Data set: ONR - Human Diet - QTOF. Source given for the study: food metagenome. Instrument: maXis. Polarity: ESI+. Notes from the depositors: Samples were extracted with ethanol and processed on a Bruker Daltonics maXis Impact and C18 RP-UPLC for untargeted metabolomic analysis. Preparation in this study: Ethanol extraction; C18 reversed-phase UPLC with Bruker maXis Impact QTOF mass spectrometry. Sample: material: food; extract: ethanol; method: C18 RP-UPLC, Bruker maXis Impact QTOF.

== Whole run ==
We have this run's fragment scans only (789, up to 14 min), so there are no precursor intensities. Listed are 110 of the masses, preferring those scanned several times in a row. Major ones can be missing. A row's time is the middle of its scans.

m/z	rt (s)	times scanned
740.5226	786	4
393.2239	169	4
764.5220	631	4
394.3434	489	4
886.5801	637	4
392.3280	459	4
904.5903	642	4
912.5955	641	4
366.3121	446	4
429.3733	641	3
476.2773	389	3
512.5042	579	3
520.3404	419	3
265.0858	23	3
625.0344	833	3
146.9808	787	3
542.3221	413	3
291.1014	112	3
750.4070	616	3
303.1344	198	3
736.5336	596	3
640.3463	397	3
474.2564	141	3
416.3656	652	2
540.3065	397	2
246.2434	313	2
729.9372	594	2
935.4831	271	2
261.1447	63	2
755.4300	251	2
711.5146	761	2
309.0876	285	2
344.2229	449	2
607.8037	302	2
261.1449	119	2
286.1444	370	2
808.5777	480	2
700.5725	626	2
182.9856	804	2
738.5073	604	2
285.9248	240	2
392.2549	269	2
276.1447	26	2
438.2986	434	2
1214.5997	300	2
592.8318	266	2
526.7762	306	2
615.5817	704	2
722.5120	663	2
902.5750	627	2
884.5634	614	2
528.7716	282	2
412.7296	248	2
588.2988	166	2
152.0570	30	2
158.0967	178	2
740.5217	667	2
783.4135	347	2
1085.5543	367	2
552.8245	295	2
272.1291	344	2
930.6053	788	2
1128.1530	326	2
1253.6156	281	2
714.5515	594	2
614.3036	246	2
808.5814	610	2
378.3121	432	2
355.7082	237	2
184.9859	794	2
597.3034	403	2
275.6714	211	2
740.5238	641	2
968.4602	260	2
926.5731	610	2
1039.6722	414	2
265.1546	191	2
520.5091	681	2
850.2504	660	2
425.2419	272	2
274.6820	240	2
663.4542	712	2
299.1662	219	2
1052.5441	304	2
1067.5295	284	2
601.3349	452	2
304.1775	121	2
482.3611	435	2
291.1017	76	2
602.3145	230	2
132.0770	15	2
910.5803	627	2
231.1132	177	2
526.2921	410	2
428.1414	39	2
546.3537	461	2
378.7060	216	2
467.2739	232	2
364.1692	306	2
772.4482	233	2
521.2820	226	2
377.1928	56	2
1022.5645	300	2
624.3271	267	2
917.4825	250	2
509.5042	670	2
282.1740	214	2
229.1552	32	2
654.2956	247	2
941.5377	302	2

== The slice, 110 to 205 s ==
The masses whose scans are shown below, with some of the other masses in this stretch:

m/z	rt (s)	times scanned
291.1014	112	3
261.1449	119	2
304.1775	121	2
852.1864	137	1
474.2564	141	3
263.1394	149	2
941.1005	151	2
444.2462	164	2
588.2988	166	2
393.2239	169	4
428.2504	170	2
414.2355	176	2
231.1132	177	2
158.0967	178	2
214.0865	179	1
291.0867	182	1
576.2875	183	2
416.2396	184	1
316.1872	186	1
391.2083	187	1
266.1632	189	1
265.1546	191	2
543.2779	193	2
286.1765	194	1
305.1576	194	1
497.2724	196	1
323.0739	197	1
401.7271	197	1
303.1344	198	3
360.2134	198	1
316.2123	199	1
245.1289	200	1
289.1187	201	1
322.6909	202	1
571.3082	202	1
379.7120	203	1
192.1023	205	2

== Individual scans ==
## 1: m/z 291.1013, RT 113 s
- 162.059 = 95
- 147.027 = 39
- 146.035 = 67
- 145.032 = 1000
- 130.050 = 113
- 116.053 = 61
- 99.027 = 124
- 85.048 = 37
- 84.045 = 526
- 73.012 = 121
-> Fragments: 145.032 C6H9O2S+, 84.045 C4H6NO+. [M+H]+ of C11H18N2O5S; best candidate, uncertain: CC=CSCC(NC(=O)CCC(N)C(=O)O)C(=O)O. Class: Carboxylic acids and derivatives.
Structure candidates for C11H18N2O5S [M+H]+, most likely first:
  64% CC=CSCC(NC(=O)CCC(N)C(=O)O)C(=O)O
  36% none of these

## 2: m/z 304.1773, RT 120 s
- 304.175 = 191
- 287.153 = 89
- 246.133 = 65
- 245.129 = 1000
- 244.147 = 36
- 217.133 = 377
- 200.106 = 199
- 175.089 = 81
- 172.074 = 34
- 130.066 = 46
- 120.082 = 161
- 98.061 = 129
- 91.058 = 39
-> [M+H]+ of C15H21N5O2; a weak lead is N=C(N)NCCCC1NC(=O)C(Cc2ccccc2)NC1=O or something close to it. Class: Carboxylic acids and derivatives.
Structure candidates for C15H21N5O2 [M+H]+, most likely first:
  46% N=C(N)NCCCC1NC(=O)C(Cc2ccccc2)NC1=O
  54% none of these

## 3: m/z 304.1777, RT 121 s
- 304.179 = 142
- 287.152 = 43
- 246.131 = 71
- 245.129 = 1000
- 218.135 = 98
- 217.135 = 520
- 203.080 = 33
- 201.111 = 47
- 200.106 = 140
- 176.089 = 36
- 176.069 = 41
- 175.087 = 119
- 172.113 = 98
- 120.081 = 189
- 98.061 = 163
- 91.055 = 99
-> Peaks explained: 245.129 C14H17N2O2+, 217.135 C13H17N2O+. [M+H]+ of C15H21N5O2; a weak lead is N=C(N)NCCCC1NC(=O)C(Cc2ccccc2)NC1=O or something close to it.

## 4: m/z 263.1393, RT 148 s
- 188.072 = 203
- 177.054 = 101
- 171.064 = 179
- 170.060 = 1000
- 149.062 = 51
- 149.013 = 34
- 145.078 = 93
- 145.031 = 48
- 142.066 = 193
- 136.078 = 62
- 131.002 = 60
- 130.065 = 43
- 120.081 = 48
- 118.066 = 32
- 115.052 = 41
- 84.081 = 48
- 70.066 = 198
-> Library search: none. Candidate ion formulas, none certain: C14H19N2O3+ 0.27. By mass alone: 142.066 C10H8N+.

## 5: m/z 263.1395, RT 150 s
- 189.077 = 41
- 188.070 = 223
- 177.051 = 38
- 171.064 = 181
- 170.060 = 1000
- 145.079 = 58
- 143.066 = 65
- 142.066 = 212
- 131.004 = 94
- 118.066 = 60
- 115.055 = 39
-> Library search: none. Candidate ion formulas, none certain: C14H19N2O3+ 0.75. Assuming C14H19N2O3+: peaks explained: 188.070 C11H10NO2+, 170.060 C11H8NO+, 142.066 C10H8N+.

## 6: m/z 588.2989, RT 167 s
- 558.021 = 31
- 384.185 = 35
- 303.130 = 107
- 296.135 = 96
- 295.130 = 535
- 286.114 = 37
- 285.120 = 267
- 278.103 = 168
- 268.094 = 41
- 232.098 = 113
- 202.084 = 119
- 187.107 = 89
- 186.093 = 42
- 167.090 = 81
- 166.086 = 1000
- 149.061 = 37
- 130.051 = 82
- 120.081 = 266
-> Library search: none. No formula scored well. By mass alone: 130.051 C5H8NO3+, 120.081 C8H10N+. Commonly read as 120.081 (phenylalanine immonium), though other structures fit.

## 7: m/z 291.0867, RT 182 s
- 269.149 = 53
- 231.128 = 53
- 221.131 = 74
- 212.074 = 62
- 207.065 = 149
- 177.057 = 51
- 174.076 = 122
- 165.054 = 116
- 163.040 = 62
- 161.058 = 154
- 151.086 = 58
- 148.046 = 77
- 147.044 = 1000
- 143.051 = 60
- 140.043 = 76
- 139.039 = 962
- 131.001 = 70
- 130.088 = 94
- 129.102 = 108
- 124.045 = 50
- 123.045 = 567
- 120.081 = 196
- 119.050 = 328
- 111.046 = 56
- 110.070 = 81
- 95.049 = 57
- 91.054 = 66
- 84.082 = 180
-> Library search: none. No formula scored well. By mass alone: 129.102 C6H13N2O+, 120.081 C8H10N+, 95.049 C6H7O+, 84.082 C5H10N+. Commonly read as 120.081 (phenylalanine immonium), 84.082 (lysine or pipecolate immonium), though other structures fit.

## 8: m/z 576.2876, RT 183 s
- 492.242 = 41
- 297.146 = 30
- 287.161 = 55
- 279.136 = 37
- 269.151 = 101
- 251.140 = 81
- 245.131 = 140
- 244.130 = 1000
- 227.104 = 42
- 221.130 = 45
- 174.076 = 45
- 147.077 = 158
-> Assigned product ions: 269.151 C13H21N2O4+, 244.130 C10H18N3O4+, 147.077 C5H11N2O3+. C24H42N5O11+; most likely C24H41N5O11 as [M+H]+. No structure assigned.

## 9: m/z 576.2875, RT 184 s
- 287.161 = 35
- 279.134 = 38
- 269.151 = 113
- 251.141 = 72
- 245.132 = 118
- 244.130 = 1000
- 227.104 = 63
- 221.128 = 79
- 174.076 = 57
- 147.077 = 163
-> Ion formula probably C24H42N5O11+.

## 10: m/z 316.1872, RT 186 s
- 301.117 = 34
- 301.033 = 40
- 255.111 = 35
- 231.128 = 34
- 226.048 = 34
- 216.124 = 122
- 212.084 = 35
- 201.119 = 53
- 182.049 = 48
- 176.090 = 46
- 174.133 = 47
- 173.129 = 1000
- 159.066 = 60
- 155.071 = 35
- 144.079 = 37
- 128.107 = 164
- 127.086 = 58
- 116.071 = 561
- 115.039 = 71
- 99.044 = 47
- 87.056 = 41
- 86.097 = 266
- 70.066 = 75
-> Peaks explained: 173.129 C8H17N2O2+, 116.071 C5H10NO2+. C14H26N3O5+; most likely C14H25N3O5 as [M+H]+. No structure assigned. Class: Carboxylic acids and derivatives.
Structure candidates for C14H25N3O5 [M+H]+, most likely first:
  22% Ser-Ile-Pro, CCC(C)C(NC(=O)C(N)CO)C(=O)N1CCCC1C(=O)O
  17% Ser-Leu-Pro, CC(C)CC(NC(=O)C(N)CO)C(=O)N1CCCC1C(=O)O
  61% none of these

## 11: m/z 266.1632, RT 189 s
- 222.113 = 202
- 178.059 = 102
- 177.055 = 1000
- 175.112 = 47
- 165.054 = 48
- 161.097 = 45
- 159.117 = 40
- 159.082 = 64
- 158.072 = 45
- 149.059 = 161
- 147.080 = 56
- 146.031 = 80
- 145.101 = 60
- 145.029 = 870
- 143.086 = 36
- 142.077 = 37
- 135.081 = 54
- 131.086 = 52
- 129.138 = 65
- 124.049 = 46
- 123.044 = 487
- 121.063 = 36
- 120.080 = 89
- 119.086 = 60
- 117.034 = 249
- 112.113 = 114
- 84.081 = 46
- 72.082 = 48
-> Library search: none. No formula scored well. By mass alone: 131.086 C10H11+, 119.086 C9H11+, 112.113 C7H14N+.

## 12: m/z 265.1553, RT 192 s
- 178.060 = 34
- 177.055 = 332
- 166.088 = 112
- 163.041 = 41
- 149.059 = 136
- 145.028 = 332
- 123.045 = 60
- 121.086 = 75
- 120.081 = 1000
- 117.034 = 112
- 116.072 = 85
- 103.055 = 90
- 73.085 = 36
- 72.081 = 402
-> [M+H]+ of C14H20N2O3; probably Phenylalanylvaline, CC(C)C(NC(=O)C(N)Cc1ccccc1)C(=O)O or a near isomer. Class: Carboxylic acids and derivatives.
Structure candidates for C14H20N2O3 [M+H]+, most likely first:
  48% Phenylalanylvaline, CC(C)C(NC(=O)C(N)Cc1ccccc1)C(=O)O
  52% none of these

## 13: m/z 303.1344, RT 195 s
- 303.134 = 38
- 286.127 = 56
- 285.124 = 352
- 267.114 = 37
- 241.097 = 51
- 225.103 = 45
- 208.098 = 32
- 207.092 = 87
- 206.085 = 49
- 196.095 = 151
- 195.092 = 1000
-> Fragment formulas: 285.124 C16H17N2O3+, 241.097 C14H13N2O2+, 207.092 C14H11N2+, 195.092 C13H11N2+. [M+H]+ of C16H18N2O4; best candidate, uncertain: Aspergillspin B, OCC(O)C(O)CC(O)c1nccc2c1[nH]c1ccccc12. Class: Harmala alkaloids.
Structure candidates for C16H18N2O4 [M+H]+, most likely first:
  63% Aspergillspin B, OCC(O)C(O)CC(O)c1nccc2c1[nH]c1ccccc12
  37% none of these

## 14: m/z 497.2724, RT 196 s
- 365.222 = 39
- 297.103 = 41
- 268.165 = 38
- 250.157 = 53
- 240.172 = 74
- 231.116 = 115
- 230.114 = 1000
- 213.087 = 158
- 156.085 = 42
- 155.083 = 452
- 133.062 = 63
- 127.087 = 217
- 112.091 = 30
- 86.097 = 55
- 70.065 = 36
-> [M+H]+ of C22H36N6O7; a weak lead is CCC(C)C(NC(=O)C1CCCN1C(=O)CN)C(=O)N1CCCC1C(=O)NC(CC(N)=O)C(=O)O or something close to it.

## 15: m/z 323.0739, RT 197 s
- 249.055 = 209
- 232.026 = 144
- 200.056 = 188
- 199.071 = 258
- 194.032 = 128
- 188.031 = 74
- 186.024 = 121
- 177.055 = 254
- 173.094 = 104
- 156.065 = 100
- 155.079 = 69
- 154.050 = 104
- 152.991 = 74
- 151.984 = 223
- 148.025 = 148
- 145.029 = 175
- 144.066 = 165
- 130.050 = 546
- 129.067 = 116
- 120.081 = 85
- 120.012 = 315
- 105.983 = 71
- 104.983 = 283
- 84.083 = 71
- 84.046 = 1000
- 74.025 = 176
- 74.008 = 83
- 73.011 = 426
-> Fragments: 130.050 C5H8NO3+, 84.046 C4H6NO+, 73.011 C3H5S+. [M+H]+ of C11H18N2O5S2; best candidate, uncertain: gamma-glutamyl-S-allylmercaptocysteine, C=CCSSCC(NC(=O)CCC(N)C(=O)O)C(=O)O. Class: Carboxylic acids and derivatives.
Structure candidates for C11H18N2O5S2 [M+H]+, most likely first:
  65% gamma-glutamyl-S-allylmercaptocysteine, C=CCSSCC(NC(=O)CCC(N)C(=O)O)C(=O)O
  35% none of these

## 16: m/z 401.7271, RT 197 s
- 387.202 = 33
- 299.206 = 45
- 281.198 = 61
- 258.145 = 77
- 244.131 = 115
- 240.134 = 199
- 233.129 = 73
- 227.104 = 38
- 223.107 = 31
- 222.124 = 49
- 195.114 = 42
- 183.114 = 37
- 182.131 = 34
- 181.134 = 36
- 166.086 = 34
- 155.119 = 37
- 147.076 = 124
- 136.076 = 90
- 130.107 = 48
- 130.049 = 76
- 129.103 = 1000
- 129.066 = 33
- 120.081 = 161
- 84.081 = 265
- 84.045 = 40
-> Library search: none. No formula scored well. By mass alone: 147.076 C5H11N2O3+, 136.076 C8H10NO+, 129.103 C6H13N2O+, 120.081 C8H10N+, 84.081 C5H10N+. Commonly read as 120.081 (phenylalanine immonium), 84.081 (lysine or pipecolate immonium), though other structures fit.

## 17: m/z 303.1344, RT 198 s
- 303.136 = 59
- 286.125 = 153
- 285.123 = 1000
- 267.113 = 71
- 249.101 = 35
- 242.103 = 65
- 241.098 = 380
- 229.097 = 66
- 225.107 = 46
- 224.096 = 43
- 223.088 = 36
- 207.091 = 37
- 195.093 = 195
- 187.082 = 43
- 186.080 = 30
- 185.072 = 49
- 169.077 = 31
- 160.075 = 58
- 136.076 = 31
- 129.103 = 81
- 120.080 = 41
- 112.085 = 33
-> Assigned product ions: 285.123 C16H17N2O3+, 241.098 C14H13N2O2+. C16H19N2O4+; most likely C16H18N2O4 as [M+H]+. No structure assigned.

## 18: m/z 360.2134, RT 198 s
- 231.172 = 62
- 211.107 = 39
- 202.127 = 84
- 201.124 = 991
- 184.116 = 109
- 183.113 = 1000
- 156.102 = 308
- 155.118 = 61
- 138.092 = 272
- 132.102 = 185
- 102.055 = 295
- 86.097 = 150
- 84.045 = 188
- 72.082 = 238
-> Fragments: 201.124 C9H17N2O3+, 183.113 C9H15N2O2+, 156.102 C8H14NO2+. [M+H]+ of C16H29N3O6; a weak lead is Glu-Val-Leu, CC(C)CC(NC(=O)C(NC(=O)C(N)CCC(=O)O)C(C)C)C(=O)O or something close to it.
Structure candidates for C16H29N3O6 [M+H]+, most likely first:
  32% Glu-Val-Leu, CC(C)CC(NC(=O)C(NC(=O)C(N)CCC(=O)O)C(C)C)C(=O)O
  11% Glu-Val-Ile, CCC(C)C(NC(=O)C(NC(=O)C(N)CCC(=O)O)C(C)C)C(=O)O
  57% none of these

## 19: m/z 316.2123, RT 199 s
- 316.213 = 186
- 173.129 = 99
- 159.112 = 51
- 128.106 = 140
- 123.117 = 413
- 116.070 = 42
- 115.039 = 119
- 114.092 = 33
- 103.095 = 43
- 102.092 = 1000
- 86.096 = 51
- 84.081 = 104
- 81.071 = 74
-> C16H30NO5+; most likely C16H29NO5 as [M+H]+. No structure assigned. Class: Fatty Acyls.
Structure candidates for C16H29NO5 [M+H]+, most likely first:
  11% COC(=O)CCC(=O)OCCN1C(C)(C)CC(O)CC1(C)C
  3% CC1(C)CC(OC(=O)CCCC(=O)O)CC(C)(C)N1CCO (in silico)
  3% COC(=O)CCC(=O)OC1CC(C)(C)N(CCO)C(C)(C)C1 (in silico)
  83% none of these

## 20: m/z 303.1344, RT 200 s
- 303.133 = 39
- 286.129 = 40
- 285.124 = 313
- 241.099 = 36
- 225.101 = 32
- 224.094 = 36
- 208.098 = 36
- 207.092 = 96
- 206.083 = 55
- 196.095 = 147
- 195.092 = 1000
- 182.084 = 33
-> [M+H]+ of C16H18N2O4; best candidate, uncertain: Aspergillspin B, OCC(O)C(O)CC(O)c1nccc2c1[nH]c1ccccc12. Class: Harmala alkaloids.
Structure candidates for C16H18N2O4 [M+H]+, most likely first:
  63% Aspergillspin B, OCC(O)C(O)CC(O)c1nccc2c1[nH]c1ccccc12
  37% none of these

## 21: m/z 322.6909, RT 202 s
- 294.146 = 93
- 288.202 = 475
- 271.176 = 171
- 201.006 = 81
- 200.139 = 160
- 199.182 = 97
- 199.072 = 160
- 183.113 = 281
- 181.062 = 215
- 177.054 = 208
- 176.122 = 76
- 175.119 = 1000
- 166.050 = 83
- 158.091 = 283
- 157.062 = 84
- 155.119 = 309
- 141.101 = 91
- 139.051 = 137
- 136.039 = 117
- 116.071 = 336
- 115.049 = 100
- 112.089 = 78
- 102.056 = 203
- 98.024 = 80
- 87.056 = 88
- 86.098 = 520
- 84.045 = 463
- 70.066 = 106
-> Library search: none. No formula scored well. By mass alone: 116.071 C5H10NO2+, 102.056 C4H8NO2+, 98.024 C4H4NO2+, 87.056 C3H7N2O+, 84.045 C4H6NO+. Commonly read as 84.045 (glutamate or glutamine fragment), though other structures fit.

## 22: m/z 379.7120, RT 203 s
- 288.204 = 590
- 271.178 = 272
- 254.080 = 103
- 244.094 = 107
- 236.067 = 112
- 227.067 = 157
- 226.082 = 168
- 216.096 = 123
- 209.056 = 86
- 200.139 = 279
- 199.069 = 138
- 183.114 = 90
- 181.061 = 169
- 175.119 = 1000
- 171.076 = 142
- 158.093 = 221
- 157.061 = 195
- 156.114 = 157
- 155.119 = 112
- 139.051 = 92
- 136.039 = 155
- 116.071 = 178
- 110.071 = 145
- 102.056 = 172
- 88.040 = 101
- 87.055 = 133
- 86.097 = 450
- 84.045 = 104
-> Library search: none. No formula scored well. By mass alone: 171.076 C7H11N2O3+, 158.093 C6H12N3O2+, 157.061 C6H9N2O3+, 116.071 C5H10NO2+, 110.071 C5H8N3+.

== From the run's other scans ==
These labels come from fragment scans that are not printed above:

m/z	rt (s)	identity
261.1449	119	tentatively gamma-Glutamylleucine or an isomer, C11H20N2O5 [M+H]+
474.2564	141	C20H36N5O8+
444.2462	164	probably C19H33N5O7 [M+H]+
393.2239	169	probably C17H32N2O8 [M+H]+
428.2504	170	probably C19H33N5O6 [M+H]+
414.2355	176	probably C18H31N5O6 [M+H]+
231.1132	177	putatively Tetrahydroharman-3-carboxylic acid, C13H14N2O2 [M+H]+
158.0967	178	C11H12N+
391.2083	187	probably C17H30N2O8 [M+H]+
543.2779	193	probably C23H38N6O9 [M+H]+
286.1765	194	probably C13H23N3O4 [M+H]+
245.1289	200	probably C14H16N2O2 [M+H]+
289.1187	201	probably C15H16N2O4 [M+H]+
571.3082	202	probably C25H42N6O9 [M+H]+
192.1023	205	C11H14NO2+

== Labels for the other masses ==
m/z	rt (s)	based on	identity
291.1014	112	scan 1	tentatively CC=CSCC(NC(=O)CCC(N)C(=O)O)C(=O)O, C11H18N2O5S [M+H]+
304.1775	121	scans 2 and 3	tentatively N=C(N)NCCCC1NC(=O)C(Cc2ccccc2)NC1=O or an isomer, C15H21N5O2 [M+H]+
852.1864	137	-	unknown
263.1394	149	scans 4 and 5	unknown
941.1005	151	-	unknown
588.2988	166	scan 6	unknown
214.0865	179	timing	probably [M+H-NH3]+ of the molecule that gives 231.1132 (putatively Tetrahydroharman-3-carboxylic acid)
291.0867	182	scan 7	unknown
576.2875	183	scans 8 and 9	probably C24H41N5O11 [M+H]+
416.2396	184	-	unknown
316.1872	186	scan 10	probably C14H25N3O5 [M+H]+
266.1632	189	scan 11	unknown
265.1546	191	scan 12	likely Phenylalanylvaline or an isomer, C14H20N2O3 [M+H]+
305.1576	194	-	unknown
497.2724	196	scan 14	tentatively CCC(C)C(NC(=O)C1CCCN1C(=O)CN)C(=O)N1CCCC1C(=O)NC(CC(N)=O)C(=O)O or an isomer, C22H36N6O7 [M+H]+
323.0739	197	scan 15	tentatively gamma-glutamyl-S-allylmercaptocysteine, C11H18N2O5S2 [M+H]+
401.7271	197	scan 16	unknown
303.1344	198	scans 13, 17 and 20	tentatively Aspergillspin B, C16H18N2O4 [M+H]+
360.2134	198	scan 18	tentatively Glu-Val-Leu or an isomer, C16H29N3O6 [M+H]+
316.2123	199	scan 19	probably C16H29NO5 [M+H]+
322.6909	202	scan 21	unknown
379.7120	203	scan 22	unknown

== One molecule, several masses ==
- At 177 s, 2 masses probably come from one molecule, putatively Tetrahydroharman-3-carboxylic acid (C13H14N2O2): 231.1132 [M+H]+ and 214.0865 [M+H-NH3]+.